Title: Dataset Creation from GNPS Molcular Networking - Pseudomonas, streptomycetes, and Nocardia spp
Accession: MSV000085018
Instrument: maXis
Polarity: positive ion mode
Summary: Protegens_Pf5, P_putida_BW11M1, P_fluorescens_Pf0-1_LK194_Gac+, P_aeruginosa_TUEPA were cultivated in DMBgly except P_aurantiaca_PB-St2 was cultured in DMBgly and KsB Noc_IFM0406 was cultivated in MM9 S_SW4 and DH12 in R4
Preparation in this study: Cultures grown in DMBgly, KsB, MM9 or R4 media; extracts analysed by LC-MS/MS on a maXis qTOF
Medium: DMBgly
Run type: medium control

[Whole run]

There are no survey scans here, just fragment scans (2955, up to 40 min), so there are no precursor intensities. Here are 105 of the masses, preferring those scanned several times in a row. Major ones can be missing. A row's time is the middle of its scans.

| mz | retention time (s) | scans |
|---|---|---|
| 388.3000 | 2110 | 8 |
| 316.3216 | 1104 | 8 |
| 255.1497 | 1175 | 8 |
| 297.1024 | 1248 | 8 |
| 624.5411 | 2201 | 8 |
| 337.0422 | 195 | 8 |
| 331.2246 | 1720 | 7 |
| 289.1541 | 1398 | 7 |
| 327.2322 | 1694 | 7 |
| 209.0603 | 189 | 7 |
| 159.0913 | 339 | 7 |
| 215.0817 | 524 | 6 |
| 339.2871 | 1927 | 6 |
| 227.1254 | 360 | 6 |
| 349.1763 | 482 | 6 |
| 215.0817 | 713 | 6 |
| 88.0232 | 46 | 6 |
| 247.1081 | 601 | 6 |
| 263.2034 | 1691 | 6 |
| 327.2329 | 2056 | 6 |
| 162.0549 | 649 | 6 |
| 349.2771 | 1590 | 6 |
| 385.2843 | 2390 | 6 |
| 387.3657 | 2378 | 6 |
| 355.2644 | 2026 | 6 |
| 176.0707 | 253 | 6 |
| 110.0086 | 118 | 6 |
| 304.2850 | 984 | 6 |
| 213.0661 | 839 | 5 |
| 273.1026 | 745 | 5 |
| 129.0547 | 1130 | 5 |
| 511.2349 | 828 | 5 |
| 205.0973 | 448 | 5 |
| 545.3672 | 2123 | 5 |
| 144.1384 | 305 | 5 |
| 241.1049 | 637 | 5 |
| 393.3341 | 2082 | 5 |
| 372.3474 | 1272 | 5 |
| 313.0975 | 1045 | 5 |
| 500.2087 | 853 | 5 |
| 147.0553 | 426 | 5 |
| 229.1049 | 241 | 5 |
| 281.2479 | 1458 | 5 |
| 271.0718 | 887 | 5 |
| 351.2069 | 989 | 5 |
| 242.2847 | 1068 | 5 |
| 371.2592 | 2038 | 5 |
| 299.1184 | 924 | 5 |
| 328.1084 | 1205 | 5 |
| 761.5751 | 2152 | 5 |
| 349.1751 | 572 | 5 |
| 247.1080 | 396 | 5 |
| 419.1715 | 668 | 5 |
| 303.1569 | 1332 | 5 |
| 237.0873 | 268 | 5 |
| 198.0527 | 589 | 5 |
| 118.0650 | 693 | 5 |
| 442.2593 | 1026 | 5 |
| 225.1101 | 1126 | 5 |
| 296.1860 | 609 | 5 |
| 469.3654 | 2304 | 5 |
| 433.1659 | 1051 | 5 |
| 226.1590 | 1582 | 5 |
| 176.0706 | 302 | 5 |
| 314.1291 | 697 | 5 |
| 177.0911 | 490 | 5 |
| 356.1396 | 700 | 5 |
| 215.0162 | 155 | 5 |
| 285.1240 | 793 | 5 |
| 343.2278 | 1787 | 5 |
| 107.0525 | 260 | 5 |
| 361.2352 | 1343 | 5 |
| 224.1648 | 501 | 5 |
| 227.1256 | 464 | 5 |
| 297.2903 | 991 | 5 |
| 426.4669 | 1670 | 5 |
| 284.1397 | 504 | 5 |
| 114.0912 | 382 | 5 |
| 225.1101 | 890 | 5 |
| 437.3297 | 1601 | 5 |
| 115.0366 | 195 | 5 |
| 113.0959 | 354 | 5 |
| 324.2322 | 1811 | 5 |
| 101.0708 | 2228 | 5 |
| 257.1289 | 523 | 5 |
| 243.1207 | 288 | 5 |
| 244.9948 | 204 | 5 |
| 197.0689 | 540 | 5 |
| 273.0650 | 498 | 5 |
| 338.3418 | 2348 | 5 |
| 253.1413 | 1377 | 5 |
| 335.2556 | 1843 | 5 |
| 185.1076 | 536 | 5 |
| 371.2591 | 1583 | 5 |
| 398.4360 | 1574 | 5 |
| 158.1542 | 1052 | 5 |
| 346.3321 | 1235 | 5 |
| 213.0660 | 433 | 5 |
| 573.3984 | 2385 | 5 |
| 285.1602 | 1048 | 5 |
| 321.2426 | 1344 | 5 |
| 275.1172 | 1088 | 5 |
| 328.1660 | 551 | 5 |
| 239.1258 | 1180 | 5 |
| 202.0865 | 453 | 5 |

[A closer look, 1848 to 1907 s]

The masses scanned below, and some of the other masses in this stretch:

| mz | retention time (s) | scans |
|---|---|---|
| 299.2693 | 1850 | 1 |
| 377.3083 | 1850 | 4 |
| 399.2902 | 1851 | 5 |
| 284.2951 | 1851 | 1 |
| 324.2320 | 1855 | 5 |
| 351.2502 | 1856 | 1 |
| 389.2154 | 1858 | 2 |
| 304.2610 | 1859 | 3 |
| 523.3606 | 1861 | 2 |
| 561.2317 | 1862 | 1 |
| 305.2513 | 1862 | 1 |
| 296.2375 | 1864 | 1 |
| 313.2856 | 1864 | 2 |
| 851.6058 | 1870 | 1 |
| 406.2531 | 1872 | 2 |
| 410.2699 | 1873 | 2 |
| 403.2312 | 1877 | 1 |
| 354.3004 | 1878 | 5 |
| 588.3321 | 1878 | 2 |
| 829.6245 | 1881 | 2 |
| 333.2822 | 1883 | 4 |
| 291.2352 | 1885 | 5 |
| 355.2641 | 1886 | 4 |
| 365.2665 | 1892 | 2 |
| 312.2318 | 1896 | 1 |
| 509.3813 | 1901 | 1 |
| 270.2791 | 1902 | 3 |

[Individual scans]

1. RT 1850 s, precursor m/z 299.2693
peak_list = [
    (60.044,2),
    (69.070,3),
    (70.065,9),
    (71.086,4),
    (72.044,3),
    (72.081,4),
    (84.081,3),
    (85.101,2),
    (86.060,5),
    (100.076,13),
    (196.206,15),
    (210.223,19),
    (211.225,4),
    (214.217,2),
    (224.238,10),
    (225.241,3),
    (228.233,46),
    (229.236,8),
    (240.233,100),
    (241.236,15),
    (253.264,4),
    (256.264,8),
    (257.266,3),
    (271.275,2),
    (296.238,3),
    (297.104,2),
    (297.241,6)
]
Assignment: Likely formula C17H34N2O2 ([M+H]+, ion C17H35N2O2+). Estimated probability 0.83. Class: Carboxylic acids and derivatives.
Peak formulas, by exact mass:
70.065 C4H8N+
71.086 C5H11+
72.081 C4H10N+
86.060 C4H8NO+
100.076 C5H10NO+
196.206 C13H26N+
210.223 C14H28N+ (loss of C3H7NO2)
224.238 C15H30N+ (loss of C2H5NO2)
228.233 C14H30NO+ (loss of C3H5NO)
240.233 C15H30NO+ (loss of C2H5NO)
253.264 C16H33N2+ (loss of CH2O2)
256.264 C16H34NO+ (loss of HNCO)

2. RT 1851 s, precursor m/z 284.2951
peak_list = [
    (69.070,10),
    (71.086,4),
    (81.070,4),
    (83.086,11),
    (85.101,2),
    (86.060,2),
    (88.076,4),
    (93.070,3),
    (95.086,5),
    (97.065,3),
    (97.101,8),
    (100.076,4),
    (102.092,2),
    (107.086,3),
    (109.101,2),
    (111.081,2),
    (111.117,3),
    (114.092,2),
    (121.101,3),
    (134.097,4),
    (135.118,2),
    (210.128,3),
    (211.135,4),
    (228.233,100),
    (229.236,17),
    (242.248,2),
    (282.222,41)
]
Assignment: Likely formula C18H37NO ([M+H]+, ion C18H38NO+). Estimated probability 0.96.
Peak formulas, by exact mass:
69.070 C5H9+
81.070 C6H9+
83.086 C6H11+
88.076 C4H10NO+
95.086 C7H11+
97.101 C7H13+
228.233 C14H30NO+ (loss of C4H8)

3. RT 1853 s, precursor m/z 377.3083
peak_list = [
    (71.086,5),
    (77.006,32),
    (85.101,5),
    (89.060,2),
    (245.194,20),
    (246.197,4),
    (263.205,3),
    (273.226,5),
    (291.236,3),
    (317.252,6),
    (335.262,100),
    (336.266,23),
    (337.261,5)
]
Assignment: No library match. Formula candidates: C21H45O3S+ 0.76. Top candidate: [M+H]+ of C21H44O3S. If C21H45O3S+: assigned product ions: 335.262 C18H39O3S+, 317.252 C18H37O2S+, 273.226 C16H33OS+, 245.194 C14H29OS+, 85.101 C6H13+, 77.006 C2H5OS+, 71.086 C5H11+. Losses from the precursor: C3H6 to 335.262.

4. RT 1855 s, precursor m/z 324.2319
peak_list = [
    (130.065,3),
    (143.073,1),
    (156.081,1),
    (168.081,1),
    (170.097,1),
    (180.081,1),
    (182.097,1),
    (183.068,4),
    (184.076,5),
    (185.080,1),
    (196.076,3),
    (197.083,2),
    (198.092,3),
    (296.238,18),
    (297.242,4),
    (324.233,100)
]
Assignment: Level 4: C22H30NO+.
Peak formulas, by exact mass:
130.065 C9H8N+
156.081 C11H10N+
168.081 C12H10N+
182.097 C13H12N+
183.068 C12H9NO+•
184.076 C12H10NO+
196.076 C13H10NO+
198.092 C13H12NO+
296.238 C21H30N+ (loss of CO)
324.233 precursor

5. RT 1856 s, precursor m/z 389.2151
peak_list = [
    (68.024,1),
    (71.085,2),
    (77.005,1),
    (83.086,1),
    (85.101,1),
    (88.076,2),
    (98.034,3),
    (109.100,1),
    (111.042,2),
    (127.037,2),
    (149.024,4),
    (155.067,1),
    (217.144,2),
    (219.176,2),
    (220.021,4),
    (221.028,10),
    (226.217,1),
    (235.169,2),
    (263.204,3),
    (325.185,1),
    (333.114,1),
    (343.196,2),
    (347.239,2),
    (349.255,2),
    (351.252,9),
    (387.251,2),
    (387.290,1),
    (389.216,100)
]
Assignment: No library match. No confident formula. Low-mass fragments fit 88.076 C4H10NO+, 85.101 C6H13+, 83.086 C6H11+, 71.085 C5H11+.

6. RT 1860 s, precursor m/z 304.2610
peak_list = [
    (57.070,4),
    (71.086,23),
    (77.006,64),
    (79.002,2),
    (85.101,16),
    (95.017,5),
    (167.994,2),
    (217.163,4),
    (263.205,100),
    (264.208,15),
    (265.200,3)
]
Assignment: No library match. No confident formula. Low-mass fragments fit 85.101 C6H13+, 71.086 C5H11+.

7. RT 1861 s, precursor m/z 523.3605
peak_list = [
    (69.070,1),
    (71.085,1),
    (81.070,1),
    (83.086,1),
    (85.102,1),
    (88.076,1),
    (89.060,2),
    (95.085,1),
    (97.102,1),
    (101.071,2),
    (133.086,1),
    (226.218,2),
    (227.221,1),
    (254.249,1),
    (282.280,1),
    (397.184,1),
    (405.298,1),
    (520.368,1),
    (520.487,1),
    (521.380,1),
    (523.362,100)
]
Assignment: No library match. No confident formula. Low-mass fragments fit 133.086 C6H13O3+, 101.071 C4H9N2O+, 97.102 C7H13+, 95.085 C7H11+, 89.060 C4H9O2+, 88.076 C4H10NO+, 83.086 C6H11+, 81.070 C6H9+, 71.085 C5H11+, 69.070 C5H9+. Commonly read as 133.086 (polyethylene glycol unit), 89.060 (polyethylene glycol unit), though other structures fit.

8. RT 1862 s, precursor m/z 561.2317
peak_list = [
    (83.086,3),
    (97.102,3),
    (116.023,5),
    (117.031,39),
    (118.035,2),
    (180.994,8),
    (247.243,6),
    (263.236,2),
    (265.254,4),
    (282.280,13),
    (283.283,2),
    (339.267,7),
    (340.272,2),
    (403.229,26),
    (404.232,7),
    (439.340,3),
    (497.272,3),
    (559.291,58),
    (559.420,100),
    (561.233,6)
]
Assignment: Likely formula C28H42O6S2 ([M+Na]+, ion C28H42NaO6S2+). Some main peaks are unassigned, so the spectrum may be mixed.

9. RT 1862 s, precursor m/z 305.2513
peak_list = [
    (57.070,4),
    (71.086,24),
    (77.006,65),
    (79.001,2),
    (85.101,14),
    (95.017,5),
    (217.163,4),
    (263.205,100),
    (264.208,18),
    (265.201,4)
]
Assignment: Likely formula C17H36O2S ([M+H]+, ion C17H37O2S+). Estimated probability 0.73.
Peak formulas, by exact mass:
71.086 C5H11+
77.006 C2H5OS+
85.101 C6H13+
95.017 C2H7O2S+
217.163 C12H25OS+ (loss of C5H12O)
263.205 C14H31O2S+ (loss of C3H6)
Ranked candidates for C17H36O2S [M+H]+:
CCCCCCCCCCCCS(=O)CCOC(C)C (in silico), p=0.16
not listed, p=0.84

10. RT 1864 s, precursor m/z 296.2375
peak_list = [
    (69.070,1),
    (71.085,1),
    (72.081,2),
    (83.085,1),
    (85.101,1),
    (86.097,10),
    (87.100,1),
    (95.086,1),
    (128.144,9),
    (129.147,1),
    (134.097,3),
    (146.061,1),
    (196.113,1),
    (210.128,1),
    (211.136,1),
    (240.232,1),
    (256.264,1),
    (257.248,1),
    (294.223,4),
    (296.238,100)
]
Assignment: Tentative composition C21H30N+. Estimated probability 0.80.
Peak formulas, by exact mass:
69.070 C5H9+
71.085 C5H11+
72.081 C4H10N+
83.085 C6H11+
85.101 C6H13+
86.097 C5H12N+
95.086 C7H11+
128.144 C8H18N+
134.097 C9H12N+
196.113 C14H14N+
210.128 C15H16N+ (loss of C6H14)
211.136 C15H17N+•
296.238 precursor

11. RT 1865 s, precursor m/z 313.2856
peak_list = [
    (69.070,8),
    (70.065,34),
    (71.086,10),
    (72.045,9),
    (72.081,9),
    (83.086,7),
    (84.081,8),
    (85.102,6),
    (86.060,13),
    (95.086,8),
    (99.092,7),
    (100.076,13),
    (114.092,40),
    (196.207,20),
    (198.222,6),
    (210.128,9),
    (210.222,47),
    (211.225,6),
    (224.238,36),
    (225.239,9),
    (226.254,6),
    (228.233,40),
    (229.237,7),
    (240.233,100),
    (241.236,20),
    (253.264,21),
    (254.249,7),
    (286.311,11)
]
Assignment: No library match. Formula candidates: C18H37N2O2+ 0.36. Losses from the precursor: C2H4O2 to 253.264. Low-mass fragments fit 114.092 C6H12NO+, 100.076 C5H10NO+, 99.092 C5H11N2+, 95.086 C7H11+, 86.060 C4H8NO+, 85.102 C6H13+, 84.081 C5H10N+, 83.086 C6H11+, 72.081 C4H10N+, 72.045 C3H6NO+, 71.086 C5H11+, 70.065 C4H8N+, 69.070 C5H9+. Commonly read as 70.065 (proline immonium), though other structures fit.

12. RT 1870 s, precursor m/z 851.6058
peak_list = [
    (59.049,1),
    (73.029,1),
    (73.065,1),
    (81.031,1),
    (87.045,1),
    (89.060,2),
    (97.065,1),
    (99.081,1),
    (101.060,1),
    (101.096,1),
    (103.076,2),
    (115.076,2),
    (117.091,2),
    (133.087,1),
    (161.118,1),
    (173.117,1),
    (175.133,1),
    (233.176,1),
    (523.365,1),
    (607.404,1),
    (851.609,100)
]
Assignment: Tentative composition C43H88NaO14+. This ion alone may not settle the call. Estimated probability 0.51.
Peak formulas, by exact mass:
59.049 C3H7O+
73.029 C3H5O2+
73.065 C4H9O+
81.031 C3H6NaO+
87.045 C4H7O2+
89.060 C4H9O2+
97.065 C6H9O+
99.081 C6H11O+
101.060 C5H9O2+
101.096 C6H13O+
103.076 C5H11O2+
115.076 C6H11O2+
117.091 C6H13O2+
133.087 C6H13O3+
161.118 C8H17O3+
173.117 C9H17O3+
175.133 C9H19O3+
233.176 C12H25O4+
607.404 C29H60NaO11+
851.609 precursor

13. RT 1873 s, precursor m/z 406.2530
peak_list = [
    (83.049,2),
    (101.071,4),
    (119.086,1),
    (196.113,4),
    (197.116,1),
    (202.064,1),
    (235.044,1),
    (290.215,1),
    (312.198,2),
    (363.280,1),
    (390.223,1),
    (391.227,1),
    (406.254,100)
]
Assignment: Likely diAMS, CC(C)(c1ccccc1)c1ccc(Nc2ccc(C(C)(C)c3ccccc3)cc2)cc1 or a close isomer (C30H31N, [M+H]+).

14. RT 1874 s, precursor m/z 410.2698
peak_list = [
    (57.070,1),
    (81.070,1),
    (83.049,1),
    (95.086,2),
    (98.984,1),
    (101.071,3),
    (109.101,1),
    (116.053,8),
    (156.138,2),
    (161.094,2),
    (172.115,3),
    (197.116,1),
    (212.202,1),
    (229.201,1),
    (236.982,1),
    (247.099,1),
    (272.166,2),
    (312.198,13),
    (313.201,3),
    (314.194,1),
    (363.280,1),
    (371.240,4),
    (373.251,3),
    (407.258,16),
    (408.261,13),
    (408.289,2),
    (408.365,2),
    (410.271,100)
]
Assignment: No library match. No confident formula. Low-mass fragments fit 109.101 C8H13+, 101.071 C4H9N2O+, 95.086 C7H11+, 83.049 C5H7O+, 81.070 C6H9+, 57.070 C4H9+.

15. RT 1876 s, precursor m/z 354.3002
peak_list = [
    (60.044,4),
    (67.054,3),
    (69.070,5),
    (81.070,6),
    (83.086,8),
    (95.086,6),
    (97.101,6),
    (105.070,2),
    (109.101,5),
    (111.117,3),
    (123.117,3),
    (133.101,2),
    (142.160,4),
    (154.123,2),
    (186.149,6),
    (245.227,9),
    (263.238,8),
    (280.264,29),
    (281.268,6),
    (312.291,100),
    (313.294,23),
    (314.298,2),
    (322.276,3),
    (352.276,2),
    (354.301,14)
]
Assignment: Composition C21H40NO3+; not identified further. Estimated probability 0.98.
Peak formulas, by exact mass:
69.070 C5H9+
81.070 C6H9+
83.086 C6H11+
95.086 C7H11+
97.101 C7H13+
109.101 C8H13+
142.160 C9H20N+
186.149 C10H20NO2+
245.227 C18H29+
263.238 C18H31O+ (loss of C3H9NO2)
280.264 C18H34NO+ (loss of C3H6O2)
312.291 C19H38NO2+ (loss of C2H2O)
354.301 precursor

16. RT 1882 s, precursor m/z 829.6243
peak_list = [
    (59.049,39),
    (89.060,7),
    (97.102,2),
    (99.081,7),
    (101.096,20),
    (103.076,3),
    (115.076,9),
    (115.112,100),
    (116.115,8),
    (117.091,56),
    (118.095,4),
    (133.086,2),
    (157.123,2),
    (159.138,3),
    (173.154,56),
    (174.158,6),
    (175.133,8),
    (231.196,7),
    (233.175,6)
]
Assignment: Composition C43H89O14+; not identified further. Estimated probability 0.94. Class: Organooxygen compounds.
Peak formulas, by exact mass:
59.049 C3H7O+
89.060 C4H9O2+
99.081 C6H11O+
101.096 C6H13O+
115.076 C6H11O2+
115.112 C7H15O+
117.091 C6H13O2+
173.154 C10H21O2+
175.133 C9H19O3+
231.196 C13H27O3+
233.175 C12H25O4+

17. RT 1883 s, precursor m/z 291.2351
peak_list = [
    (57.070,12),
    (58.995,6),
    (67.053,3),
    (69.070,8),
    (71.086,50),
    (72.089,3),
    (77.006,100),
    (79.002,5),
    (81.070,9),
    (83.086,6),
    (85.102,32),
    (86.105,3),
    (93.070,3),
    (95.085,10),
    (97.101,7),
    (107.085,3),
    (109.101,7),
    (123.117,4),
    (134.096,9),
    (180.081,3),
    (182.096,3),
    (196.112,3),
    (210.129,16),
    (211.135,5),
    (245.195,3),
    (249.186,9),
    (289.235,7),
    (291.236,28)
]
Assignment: Likely formula C16H34O2S ([M+H]+, ion C16H35O2S+). Estimated probability 0.90.
Peak formulas, by exact mass:
57.070 C4H9+
58.995 C2H3S+
69.070 C5H9+
71.086 C5H11+
77.006 C2H5OS+
81.070 C6H9+
83.086 C6H11+
85.102 C6H13+
95.085 C7H11+
97.101 C7H13+
109.101 C8H13+
291.236 precursor

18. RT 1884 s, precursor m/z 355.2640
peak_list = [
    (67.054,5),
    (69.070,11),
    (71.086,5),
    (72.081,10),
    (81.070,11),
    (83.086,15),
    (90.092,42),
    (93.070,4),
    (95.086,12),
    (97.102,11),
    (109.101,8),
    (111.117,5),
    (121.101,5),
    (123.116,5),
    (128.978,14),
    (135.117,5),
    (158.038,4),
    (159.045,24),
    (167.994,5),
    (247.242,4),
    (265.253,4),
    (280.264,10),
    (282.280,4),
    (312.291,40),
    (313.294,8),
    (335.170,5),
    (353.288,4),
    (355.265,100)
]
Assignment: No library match. No confident formula. Low-mass fragments fit 135.117 C10H15+, 123.116 C9H15+, 121.101 C9H13+, 111.117 C8H15+, 109.101 C8H13+, 97.102 C7H13+, 95.086 C7H11+, 93.070 C7H9+, 90.092 C4H12NO+, 83.086 C6H11+, 81.070 C6H9+, 72.081 C4H10N+, 71.086 C5H11+, 69.070 C5H9+, 67.054 C5H7+.

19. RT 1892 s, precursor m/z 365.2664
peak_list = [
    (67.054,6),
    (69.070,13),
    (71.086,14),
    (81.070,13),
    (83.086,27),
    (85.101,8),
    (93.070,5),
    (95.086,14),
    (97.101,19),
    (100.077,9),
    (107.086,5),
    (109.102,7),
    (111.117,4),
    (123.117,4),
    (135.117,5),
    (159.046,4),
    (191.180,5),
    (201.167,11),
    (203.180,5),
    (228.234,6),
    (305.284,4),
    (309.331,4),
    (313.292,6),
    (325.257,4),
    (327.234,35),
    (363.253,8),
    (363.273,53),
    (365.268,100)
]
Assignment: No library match. No confident formula. Low-mass fragments fit 135.117 C10H15+, 123.117 C9H15+, 111.117 C8H15+, 109.102 C8H13+, 107.086 C8H11+, 100.077 C5H10NO+, 97.101 C7H13+, 95.086 C7H11+, 93.070 C7H9+, 85.101 C6H13+, 83.086 C6H11+, 81.070 C6H9+, 71.086 C5H11+, 69.070 C5H9+, 67.054 C5H7+.

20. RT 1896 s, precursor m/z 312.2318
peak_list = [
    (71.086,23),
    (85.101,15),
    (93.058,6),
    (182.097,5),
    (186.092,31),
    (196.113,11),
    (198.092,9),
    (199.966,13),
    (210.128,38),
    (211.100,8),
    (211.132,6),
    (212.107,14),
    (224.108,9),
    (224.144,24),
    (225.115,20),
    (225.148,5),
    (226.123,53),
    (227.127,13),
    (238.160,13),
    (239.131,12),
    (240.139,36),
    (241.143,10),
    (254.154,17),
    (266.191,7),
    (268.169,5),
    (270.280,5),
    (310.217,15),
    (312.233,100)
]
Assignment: Likely formula C21H29NO ([M+H]+, ion C21H30NO+). Estimated probability 0.96.
Peak formulas, by exact mass:
71.086 C5H11+
85.101 C6H13+
93.058 C6H7N+•
182.097 C13H12N+
186.092 C12H12NO+
196.113 C14H14N+
198.092 C13H12NO+
210.128 C15H16N+
212.107 C14H14NO+
224.144 C16H18N+ (loss of C5H12O)
226.123 C15H16NO+ (loss of C6H14)
238.160 C17H20N+ (loss of C4H10O)
240.139 C16H18NO+ (loss of C5H12)
254.154 C17H20NO+ (loss of C4H10)
266.191 C19H24N+ (loss of C2H6O)
268.169 C18H22NO+ (loss of C3H8)
312.233 precursor

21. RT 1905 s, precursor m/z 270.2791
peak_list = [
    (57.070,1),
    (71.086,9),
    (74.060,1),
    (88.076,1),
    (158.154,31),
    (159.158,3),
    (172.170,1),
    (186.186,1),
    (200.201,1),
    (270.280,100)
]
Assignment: Likely formula C17H35NO ([M+H]+, ion C17H36NO+). Estimated probability 0.94.
Peak formulas, by exact mass:
71.086 C5H11+
74.060 C3H8NO+
158.154 C9H20NO+
270.280 precursor
Ranked candidates for C17H35NO [M+H]+:
N,N-bis(2-ethylhexyl)formamide, CCCCC(CC)CN(C=O)CC(CC)CCCC, p=0.14
N,N-dioctylformamide, CCCCCCCCN(C=O)CCCCCCCC, p=0.06
N-octylnonanamide, CCCCCCCCNC(=O)CCCCCCCC, p=0.04
not listed, p=0.76

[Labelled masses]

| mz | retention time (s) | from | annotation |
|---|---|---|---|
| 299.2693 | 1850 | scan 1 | probably C17H34N2O2 [M+H]+ |
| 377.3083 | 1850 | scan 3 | unassigned |
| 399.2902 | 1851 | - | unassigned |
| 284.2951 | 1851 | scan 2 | probably C18H37NO [M+H]+ |
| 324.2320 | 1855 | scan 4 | C22H30NO+ |
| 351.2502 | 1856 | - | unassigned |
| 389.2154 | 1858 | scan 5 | unassigned |
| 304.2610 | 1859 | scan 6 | unassigned |
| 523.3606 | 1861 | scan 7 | unassigned |
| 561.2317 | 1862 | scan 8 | probably C28H42O6S2 [M+Na]+ (the spectrum may be mixed) |
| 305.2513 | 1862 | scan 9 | probably C17H36O2S [M+H]+ |
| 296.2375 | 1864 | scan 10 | tentatively C21H30N+ |
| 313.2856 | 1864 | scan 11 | unassigned |
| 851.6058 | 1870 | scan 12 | tentatively C43H88NaO14+ |
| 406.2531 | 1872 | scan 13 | likely diAMS or an isomer, C30H31N [M+H]+, usually a lab contaminant |
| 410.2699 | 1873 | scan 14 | unassigned |
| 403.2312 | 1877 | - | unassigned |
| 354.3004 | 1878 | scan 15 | C21H40NO3+ |
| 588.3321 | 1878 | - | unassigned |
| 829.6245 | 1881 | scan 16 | C43H89O14+ |
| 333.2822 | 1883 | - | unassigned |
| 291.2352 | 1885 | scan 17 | probably C16H34O2S [M+H]+ |
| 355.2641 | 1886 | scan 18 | unassigned |
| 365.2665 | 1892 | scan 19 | unassigned |
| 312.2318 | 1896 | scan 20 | probably C21H29NO [M+H]+ |
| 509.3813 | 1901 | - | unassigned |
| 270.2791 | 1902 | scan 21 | probably C17H35NO [M+H]+ |